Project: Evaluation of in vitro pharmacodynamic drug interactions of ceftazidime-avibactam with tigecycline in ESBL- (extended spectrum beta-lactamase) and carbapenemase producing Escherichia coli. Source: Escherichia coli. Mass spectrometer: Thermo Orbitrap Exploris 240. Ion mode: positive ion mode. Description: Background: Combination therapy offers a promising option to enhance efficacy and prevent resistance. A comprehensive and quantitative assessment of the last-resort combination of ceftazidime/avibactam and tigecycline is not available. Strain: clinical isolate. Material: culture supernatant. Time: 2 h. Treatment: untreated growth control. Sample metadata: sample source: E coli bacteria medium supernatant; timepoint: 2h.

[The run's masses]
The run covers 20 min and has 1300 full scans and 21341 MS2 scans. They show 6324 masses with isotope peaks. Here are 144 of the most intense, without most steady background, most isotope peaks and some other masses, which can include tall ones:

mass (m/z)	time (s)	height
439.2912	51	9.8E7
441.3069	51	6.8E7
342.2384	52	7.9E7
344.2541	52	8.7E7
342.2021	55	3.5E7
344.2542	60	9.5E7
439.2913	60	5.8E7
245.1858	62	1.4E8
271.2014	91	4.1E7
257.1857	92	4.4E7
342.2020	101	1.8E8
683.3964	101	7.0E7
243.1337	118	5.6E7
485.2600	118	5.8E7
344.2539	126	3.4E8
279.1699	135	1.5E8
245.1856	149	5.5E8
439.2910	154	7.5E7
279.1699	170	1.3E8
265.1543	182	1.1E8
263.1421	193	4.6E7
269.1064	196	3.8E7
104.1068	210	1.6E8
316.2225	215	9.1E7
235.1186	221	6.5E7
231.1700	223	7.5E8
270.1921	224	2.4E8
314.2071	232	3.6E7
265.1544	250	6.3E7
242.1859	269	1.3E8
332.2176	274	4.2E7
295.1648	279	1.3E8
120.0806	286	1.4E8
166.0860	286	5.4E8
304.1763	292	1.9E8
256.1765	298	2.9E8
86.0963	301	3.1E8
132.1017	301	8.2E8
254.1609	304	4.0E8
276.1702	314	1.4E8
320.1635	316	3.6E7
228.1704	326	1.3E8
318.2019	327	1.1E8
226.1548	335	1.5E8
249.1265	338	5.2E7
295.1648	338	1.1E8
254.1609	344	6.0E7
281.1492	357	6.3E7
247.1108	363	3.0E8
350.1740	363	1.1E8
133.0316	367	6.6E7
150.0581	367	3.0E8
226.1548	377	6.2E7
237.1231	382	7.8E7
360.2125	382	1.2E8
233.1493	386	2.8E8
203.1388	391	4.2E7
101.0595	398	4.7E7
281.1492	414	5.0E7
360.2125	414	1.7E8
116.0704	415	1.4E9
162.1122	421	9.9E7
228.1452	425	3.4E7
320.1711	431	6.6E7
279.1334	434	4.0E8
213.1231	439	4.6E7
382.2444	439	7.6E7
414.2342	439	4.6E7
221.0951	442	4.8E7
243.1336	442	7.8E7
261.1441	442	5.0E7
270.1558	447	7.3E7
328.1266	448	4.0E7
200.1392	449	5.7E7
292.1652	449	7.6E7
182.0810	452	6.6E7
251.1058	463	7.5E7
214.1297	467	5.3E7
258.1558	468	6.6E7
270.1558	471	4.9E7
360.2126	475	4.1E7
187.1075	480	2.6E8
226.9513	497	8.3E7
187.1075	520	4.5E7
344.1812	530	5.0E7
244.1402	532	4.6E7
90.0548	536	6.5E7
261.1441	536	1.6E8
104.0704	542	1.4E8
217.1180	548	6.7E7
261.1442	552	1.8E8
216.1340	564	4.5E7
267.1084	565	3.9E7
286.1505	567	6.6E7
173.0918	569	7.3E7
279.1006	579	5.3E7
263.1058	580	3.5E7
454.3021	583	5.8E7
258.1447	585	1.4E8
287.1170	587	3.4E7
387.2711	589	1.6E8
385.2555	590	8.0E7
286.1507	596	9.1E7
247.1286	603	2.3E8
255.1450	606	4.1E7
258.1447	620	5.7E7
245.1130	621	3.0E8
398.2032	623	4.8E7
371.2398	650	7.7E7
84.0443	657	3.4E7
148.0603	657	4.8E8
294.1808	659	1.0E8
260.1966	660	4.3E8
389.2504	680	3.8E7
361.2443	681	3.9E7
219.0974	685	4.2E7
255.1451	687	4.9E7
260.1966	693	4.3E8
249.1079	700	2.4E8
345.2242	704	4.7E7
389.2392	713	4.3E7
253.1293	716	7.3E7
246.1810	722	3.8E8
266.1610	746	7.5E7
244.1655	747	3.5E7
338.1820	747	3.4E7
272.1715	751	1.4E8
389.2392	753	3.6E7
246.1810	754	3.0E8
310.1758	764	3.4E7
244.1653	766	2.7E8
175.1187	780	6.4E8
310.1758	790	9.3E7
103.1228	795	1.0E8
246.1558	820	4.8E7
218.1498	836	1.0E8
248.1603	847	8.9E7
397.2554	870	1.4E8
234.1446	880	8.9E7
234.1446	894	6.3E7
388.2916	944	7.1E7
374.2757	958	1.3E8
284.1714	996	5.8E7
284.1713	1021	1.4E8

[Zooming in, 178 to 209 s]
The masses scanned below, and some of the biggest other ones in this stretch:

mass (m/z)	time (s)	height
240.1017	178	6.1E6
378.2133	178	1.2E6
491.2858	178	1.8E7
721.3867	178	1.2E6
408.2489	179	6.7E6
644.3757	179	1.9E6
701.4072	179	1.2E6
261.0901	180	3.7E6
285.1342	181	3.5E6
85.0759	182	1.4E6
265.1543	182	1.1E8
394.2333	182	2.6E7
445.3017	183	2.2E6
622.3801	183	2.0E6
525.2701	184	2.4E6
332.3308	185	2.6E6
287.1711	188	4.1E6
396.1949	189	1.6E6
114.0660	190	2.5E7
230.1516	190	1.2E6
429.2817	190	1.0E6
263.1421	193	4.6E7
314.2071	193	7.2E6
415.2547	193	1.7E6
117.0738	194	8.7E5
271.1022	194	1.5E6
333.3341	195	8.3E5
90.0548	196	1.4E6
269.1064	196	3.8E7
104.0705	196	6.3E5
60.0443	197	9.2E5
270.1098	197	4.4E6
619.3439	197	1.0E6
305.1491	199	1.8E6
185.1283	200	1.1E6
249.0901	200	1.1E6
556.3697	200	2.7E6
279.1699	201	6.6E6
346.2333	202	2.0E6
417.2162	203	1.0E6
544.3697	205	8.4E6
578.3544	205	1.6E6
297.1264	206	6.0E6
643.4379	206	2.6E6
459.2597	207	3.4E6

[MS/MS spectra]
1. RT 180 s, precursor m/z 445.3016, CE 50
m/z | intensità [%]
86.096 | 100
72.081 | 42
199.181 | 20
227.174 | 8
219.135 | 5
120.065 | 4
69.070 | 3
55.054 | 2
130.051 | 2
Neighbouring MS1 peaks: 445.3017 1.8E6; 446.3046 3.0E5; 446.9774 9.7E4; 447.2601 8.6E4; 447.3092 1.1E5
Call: C21H41N4O6+; most likely C21H40N4O6 as [M+H]+. No structure assigned.
Assigned peaks:
- 72.081: C4H10N+
- 86.096: C5H12N+
- 199.181: C11H23N2O+
- 219.135: C9H19N2O4+

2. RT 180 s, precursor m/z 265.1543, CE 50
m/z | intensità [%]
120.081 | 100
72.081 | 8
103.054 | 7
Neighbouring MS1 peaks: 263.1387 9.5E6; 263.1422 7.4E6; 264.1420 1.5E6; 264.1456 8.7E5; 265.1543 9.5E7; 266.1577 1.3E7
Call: Ion formula C14H21N2O3+; adduct and structure open. Likely class: Carboxylic acids and derivatives.
Assigned peaks:
- 72.081: C4H10N+
- 103.054: C8H7+
- 120.081: C8H10N+

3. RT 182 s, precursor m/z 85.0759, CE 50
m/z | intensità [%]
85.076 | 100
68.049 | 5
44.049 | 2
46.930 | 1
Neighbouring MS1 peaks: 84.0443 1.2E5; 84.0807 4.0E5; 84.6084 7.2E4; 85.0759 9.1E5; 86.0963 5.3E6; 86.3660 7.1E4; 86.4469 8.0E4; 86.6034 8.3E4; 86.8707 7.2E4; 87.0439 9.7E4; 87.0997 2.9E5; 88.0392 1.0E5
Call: Ion formula C4H9N2+; adduct and structure open.
Assigned peaks:
- 44.049: C2H6N+
- 68.049: C4H6N+
- 85.076: C4H9N2+ (precursor)

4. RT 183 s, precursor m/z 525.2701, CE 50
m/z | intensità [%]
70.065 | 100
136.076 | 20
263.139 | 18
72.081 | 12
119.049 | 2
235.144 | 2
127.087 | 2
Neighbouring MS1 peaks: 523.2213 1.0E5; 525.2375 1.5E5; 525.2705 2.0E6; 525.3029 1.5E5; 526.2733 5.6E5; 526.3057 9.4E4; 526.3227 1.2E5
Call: Ion formula C28H37N4O6+; adduct and structure open.
Structure candidates, most likely first:
- CC(C)C(NC(=O)C(N)Cc1ccc(O)cc1)C(=O)N1CCCC1C(=O)NC(Cc1ccccc1)C(=O)O as [M+H]+ (in silico), p=8%
- Prolylyphenylalanine, O=C(O)C(Cc1ccccc1)NC(=O)C1CCCN1 as [2M+H]+, p=4%
- other, p=88%
Assigned peaks:
- 70.065: C4H8N+
- 72.081: C4H10N+
- 136.076: C8H10NO+
- 263.139: C14H19N2O3+

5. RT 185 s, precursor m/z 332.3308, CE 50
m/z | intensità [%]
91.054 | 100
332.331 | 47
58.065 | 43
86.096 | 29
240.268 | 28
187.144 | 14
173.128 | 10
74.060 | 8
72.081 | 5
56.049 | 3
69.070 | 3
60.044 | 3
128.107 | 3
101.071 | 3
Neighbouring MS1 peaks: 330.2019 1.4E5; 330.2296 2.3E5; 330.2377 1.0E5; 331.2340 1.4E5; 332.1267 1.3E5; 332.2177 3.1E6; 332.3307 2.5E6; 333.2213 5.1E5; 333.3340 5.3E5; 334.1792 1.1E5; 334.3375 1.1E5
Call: [M]+ of C23H42N: Benzyl-dimethyl-tetradecylammonium, CCCCCCCCCCCCCC[N+](C)(C)Cc1ccccc1, or an isomer much like it. Likely class: Benzene and substituted derivatives.
Assigned peaks:
- 58.065: C3H8N+
- 72.081: C4H10N+
- 86.096: C5H12N+
- 91.054: C7H7+
- 240.268: C16H34N+
- 332.331: C23H42N+ (precursor)

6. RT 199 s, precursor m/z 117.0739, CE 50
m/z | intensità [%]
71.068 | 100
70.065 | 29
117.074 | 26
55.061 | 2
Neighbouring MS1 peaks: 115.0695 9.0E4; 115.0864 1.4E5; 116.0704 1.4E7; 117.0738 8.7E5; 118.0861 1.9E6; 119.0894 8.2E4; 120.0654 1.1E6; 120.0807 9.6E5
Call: Ion formula C5H10NO2+; adduct and structure open. The selected precursor is its M+1 isotope peak.

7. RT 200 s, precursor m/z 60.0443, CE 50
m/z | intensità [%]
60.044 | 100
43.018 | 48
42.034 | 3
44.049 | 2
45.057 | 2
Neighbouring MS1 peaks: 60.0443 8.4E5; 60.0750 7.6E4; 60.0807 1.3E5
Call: Ion formula C2H6NO+; adduct and structure open. Likely class: Carboximidic acids and derivatives. Possibly formed in the source.
Assigned peaks:
- 42.034: C2H4N+
- 43.018: C2H3O+
- 60.044: C2H6NO+ (precursor)

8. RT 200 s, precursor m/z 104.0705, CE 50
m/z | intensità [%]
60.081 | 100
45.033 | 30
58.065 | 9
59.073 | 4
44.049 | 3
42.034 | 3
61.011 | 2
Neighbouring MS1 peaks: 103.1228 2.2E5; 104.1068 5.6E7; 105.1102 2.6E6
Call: C4H10NO2+; most likely C4H9NO2 as [M+H]+. No structure assigned. The spectrum may be mixed.
Assigned peaks:
- 45.033: C2H5O+
- 58.065: C3H8N+
- 60.081: C3H10N+

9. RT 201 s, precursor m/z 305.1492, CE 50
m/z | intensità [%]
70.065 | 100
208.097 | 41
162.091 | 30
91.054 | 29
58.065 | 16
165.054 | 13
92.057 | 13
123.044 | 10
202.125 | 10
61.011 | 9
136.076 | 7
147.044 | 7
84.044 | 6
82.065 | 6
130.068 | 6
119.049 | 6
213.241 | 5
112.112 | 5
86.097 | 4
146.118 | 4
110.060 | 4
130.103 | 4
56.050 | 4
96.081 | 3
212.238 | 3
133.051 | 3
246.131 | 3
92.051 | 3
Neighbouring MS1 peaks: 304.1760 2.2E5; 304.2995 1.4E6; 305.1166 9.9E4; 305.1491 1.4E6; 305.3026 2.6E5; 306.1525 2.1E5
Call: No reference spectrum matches. Candidate ion formulas, none certain: C16H21N2O4+, score 0.62. The first would be C16H20N2O4 as [M+H]+. If C16H21N2O4+: fragments: 208.097 C11H14NO3+, 165.054 C9H9O3+, 162.091 C10H12NO+, 147.044 C9H7O2+, 136.076 C8H10NO+, 123.044 C7H7O2+, 119.049 C8H7O+, 112.112 C7H14N+, 91.054 C7H7+, 84.044 C4H6NO+, 82.065 C5H8N+, 70.065 C4H8N+, 58.065 C3H8N+.

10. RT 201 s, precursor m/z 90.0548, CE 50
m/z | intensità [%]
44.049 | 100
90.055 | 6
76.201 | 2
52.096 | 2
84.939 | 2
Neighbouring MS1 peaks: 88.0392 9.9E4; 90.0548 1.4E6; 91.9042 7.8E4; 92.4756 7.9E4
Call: C3H8NO2+; most likely C3H7NO2 as [M+H]+. No structure assigned. This scan alone may not settle the call.
Structure candidates for C3H7NO2 [M+H]+, most likely first:
- Alanine, CC(N)C(=O)O, p=31%
- other, p=69%
Assigned peaks:
- 44.049: C2H6N+
- 90.055: C3H8NO2+ (precursor)

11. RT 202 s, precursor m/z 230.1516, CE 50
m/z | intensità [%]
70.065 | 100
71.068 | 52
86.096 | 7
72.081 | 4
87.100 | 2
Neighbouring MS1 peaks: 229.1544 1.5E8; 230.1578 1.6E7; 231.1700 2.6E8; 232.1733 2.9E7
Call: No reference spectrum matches. Formula: undetermined. By mass alone: 86.096 C5H12N+, 70.065 C4H8N+. Commonly read as 70.065 (proline immonium), though other structures fit. The spectrum may be mixed.

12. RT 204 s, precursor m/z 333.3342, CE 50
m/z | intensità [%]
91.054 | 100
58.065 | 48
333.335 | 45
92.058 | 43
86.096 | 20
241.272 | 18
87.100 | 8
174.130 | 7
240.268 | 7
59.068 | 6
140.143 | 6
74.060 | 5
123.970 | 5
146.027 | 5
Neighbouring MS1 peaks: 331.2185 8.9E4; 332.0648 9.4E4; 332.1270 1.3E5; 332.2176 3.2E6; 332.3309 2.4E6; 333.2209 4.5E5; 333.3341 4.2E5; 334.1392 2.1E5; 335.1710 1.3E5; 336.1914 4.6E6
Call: [M]+ of C23H42N; probably Benzyl-dimethyl-tetradecylammonium, CCCCCCCCCCCCCC[N+](C)(C)Cc1ccccc1 or a near isomer. The selected precursor is its M+1 isotope peak. The spectrum may be mixed.

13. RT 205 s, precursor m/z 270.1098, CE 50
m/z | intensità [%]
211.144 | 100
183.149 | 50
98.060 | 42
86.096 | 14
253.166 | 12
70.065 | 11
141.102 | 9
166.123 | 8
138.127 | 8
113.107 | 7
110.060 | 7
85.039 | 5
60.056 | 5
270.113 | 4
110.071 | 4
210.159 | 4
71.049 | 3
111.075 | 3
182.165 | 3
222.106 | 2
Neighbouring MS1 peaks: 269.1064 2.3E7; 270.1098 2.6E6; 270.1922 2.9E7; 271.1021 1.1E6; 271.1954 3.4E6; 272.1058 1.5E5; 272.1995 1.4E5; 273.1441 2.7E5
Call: Ion formula C11H17N4O2S+; adduct and structure open. The selected precursor is its M+1 isotope peak. The spectrum may be mixed.

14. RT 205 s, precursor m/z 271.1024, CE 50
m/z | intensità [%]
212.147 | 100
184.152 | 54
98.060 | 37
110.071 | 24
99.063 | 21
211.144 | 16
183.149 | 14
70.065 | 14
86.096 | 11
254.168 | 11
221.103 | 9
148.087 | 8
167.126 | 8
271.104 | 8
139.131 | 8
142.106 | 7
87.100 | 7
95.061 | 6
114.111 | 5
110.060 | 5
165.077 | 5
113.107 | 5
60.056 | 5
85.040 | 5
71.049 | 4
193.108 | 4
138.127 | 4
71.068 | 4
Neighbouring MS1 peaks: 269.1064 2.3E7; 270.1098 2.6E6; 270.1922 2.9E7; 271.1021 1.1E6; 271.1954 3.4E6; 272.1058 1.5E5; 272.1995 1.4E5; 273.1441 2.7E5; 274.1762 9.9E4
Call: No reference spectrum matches. Formula: undetermined. By mass alone: 113.107 C6H13N2+, 110.071 C5H8N3+, 110.060 C6H8NO+, 98.060 C5H8NO+, 95.061 C5H7N2+, 86.096 C5H12N+, 70.065 C4H8N+. Commonly read as 110.071 (histidine immonium), though other structures fit. The spectrum may be mixed.

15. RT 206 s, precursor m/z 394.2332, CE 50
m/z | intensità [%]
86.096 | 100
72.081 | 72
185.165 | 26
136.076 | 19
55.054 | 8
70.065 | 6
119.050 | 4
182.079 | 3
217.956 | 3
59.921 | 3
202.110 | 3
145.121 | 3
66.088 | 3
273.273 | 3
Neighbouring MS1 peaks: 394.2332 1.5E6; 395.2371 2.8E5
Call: [M+H]+ of C20H31N3O5; a weak lead is Leu-Val-Tyr, CC(C)CC(N)C(=O)NC(C(=O)NC(Cc1ccc(O)cc1)C(=O)O)C(C)C or something close to it.
Structure candidates for C20H31N3O5 [M+H]+, most likely first:
- Leu-Val-Tyr, CC(C)CC(N)C(=O)NC(C(=O)NC(Cc1ccc(O)cc1)C(=O)O)C(C)C, p=41%
- Ile-Val-Tyr, CCC(C)C(N)C(=O)NC(C(=O)NC(Cc1ccc(O)cc1)C(=O)O)C(C)C, p=12%
- other, p=47%
Assigned peaks:
- 55.054: C4H7+
- 70.065: C4H8N+
- 72.081: C4H10N+
- 86.096: C5H12N+
- 136.076: C8H10NO+
- 185.165: C10H21N2O+

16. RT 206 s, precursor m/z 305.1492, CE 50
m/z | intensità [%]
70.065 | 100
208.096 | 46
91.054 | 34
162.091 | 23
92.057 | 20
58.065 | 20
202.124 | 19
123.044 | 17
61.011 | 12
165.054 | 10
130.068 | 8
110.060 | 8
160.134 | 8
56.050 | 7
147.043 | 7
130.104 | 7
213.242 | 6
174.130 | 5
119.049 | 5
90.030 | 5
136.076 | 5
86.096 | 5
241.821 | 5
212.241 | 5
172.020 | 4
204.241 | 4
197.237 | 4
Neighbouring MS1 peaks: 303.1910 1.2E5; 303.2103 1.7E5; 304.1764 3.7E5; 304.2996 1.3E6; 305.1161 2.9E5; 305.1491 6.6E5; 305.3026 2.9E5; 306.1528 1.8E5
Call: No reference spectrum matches. Candidate ion formulas, none certain: C16H21N2O4+, score 0.63. The first would be C16H20N2O4 as [M+H]+. If C16H21N2O4+: assigned ions: 208.096 C11H14NO3+, 165.054 C9H9O3+, 162.091 C10H12NO+, 147.043 C9H7O2+, 136.076 C8H10NO+, 123.044 C7H7O2+, 119.049 C8H7O+, 110.060 C6H8NO+, 91.054 C7H7+, 86.096 C5H12N+, 70.065 C4H8N+, 58.065 C3H8N+, 56.050 C3H6N+.

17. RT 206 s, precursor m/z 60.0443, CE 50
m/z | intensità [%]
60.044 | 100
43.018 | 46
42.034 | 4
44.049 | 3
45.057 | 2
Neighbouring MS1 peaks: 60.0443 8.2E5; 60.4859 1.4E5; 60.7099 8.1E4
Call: Ion formula C2H6NO+; adduct and structure open. Likely class: Carboximidic acids and derivatives. Possibly formed in the source.
Assigned peaks:
- 42.034: C2H4N+
- 43.018: C2H3O+
- 60.044: C2H6NO+ (precursor)

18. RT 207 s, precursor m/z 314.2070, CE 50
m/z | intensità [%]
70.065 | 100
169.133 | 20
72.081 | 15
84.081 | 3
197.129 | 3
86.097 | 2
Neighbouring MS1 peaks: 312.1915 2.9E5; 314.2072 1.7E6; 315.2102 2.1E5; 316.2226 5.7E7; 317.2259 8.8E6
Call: [M+H]+ of C15H27N3O4; a weak lead is Pro-Val-Val, CC(C)C(NC(=O)C(NC(=O)C1CCCN1)C(C)C)C(=O)O or something close to it.
Assigned peaks:
- 70.065: C4H8N+
- 72.081: C4H10N+
- 169.133: C9H17N2O+

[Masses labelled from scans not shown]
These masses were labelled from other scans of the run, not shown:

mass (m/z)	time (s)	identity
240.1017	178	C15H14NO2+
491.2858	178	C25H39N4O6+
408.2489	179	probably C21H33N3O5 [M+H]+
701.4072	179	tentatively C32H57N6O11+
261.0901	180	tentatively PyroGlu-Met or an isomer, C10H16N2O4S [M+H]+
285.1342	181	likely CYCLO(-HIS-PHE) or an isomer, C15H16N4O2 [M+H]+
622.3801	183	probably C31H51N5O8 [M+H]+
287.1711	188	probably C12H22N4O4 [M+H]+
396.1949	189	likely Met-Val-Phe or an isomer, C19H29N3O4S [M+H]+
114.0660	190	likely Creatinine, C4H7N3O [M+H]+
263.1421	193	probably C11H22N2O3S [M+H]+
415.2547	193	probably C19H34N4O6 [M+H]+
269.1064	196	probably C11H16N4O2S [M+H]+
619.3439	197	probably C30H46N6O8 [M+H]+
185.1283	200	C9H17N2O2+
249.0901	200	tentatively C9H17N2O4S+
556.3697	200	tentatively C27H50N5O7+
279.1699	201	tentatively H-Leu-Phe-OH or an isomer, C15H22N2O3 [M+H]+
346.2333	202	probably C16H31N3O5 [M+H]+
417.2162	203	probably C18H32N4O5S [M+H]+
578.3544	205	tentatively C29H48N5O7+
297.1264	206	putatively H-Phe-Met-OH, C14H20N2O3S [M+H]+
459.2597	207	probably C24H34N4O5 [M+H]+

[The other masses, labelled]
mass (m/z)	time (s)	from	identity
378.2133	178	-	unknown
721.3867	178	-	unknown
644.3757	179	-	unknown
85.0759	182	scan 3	C4H9N2+
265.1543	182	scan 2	C14H21N2O3+
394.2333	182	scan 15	tentatively Leu-Val-Tyr or an isomer, C20H31N3O5 [M+H]+
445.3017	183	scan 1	probably C21H40N4O6 [M+H]+
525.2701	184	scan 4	C28H37N4O6+
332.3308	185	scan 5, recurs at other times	Benzyl-dimethyl-tetradecylammonium or an isomer, C23H42N [M]+, usually a lab contaminant (perhaps background, or a peak's tail)
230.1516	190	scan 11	unknown
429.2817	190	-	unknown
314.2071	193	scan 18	tentatively Pro-Val-Val or an isomer, C15H27N3O4 [M+H]+
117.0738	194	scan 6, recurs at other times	perhaps an isotope peak of C5H10NO2+ (perhaps background, or a peak's tail)
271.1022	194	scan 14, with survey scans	probably an isotope peak of 269.1064
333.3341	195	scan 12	perhaps an isotope peak of C23H42N+
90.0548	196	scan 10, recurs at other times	probably C3H7NO2 [M+H]+ (perhaps background, or a peak's tail)
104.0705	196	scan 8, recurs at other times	probably C4H9NO2 [M+H]+ (the spectrum may be mixed) (perhaps background, or a peak's tail)
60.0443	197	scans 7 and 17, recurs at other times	C2H6NO+ (perhaps background, or a peak's tail)
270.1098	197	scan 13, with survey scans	probably an isotope peak of 269.1064
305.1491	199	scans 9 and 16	unknown
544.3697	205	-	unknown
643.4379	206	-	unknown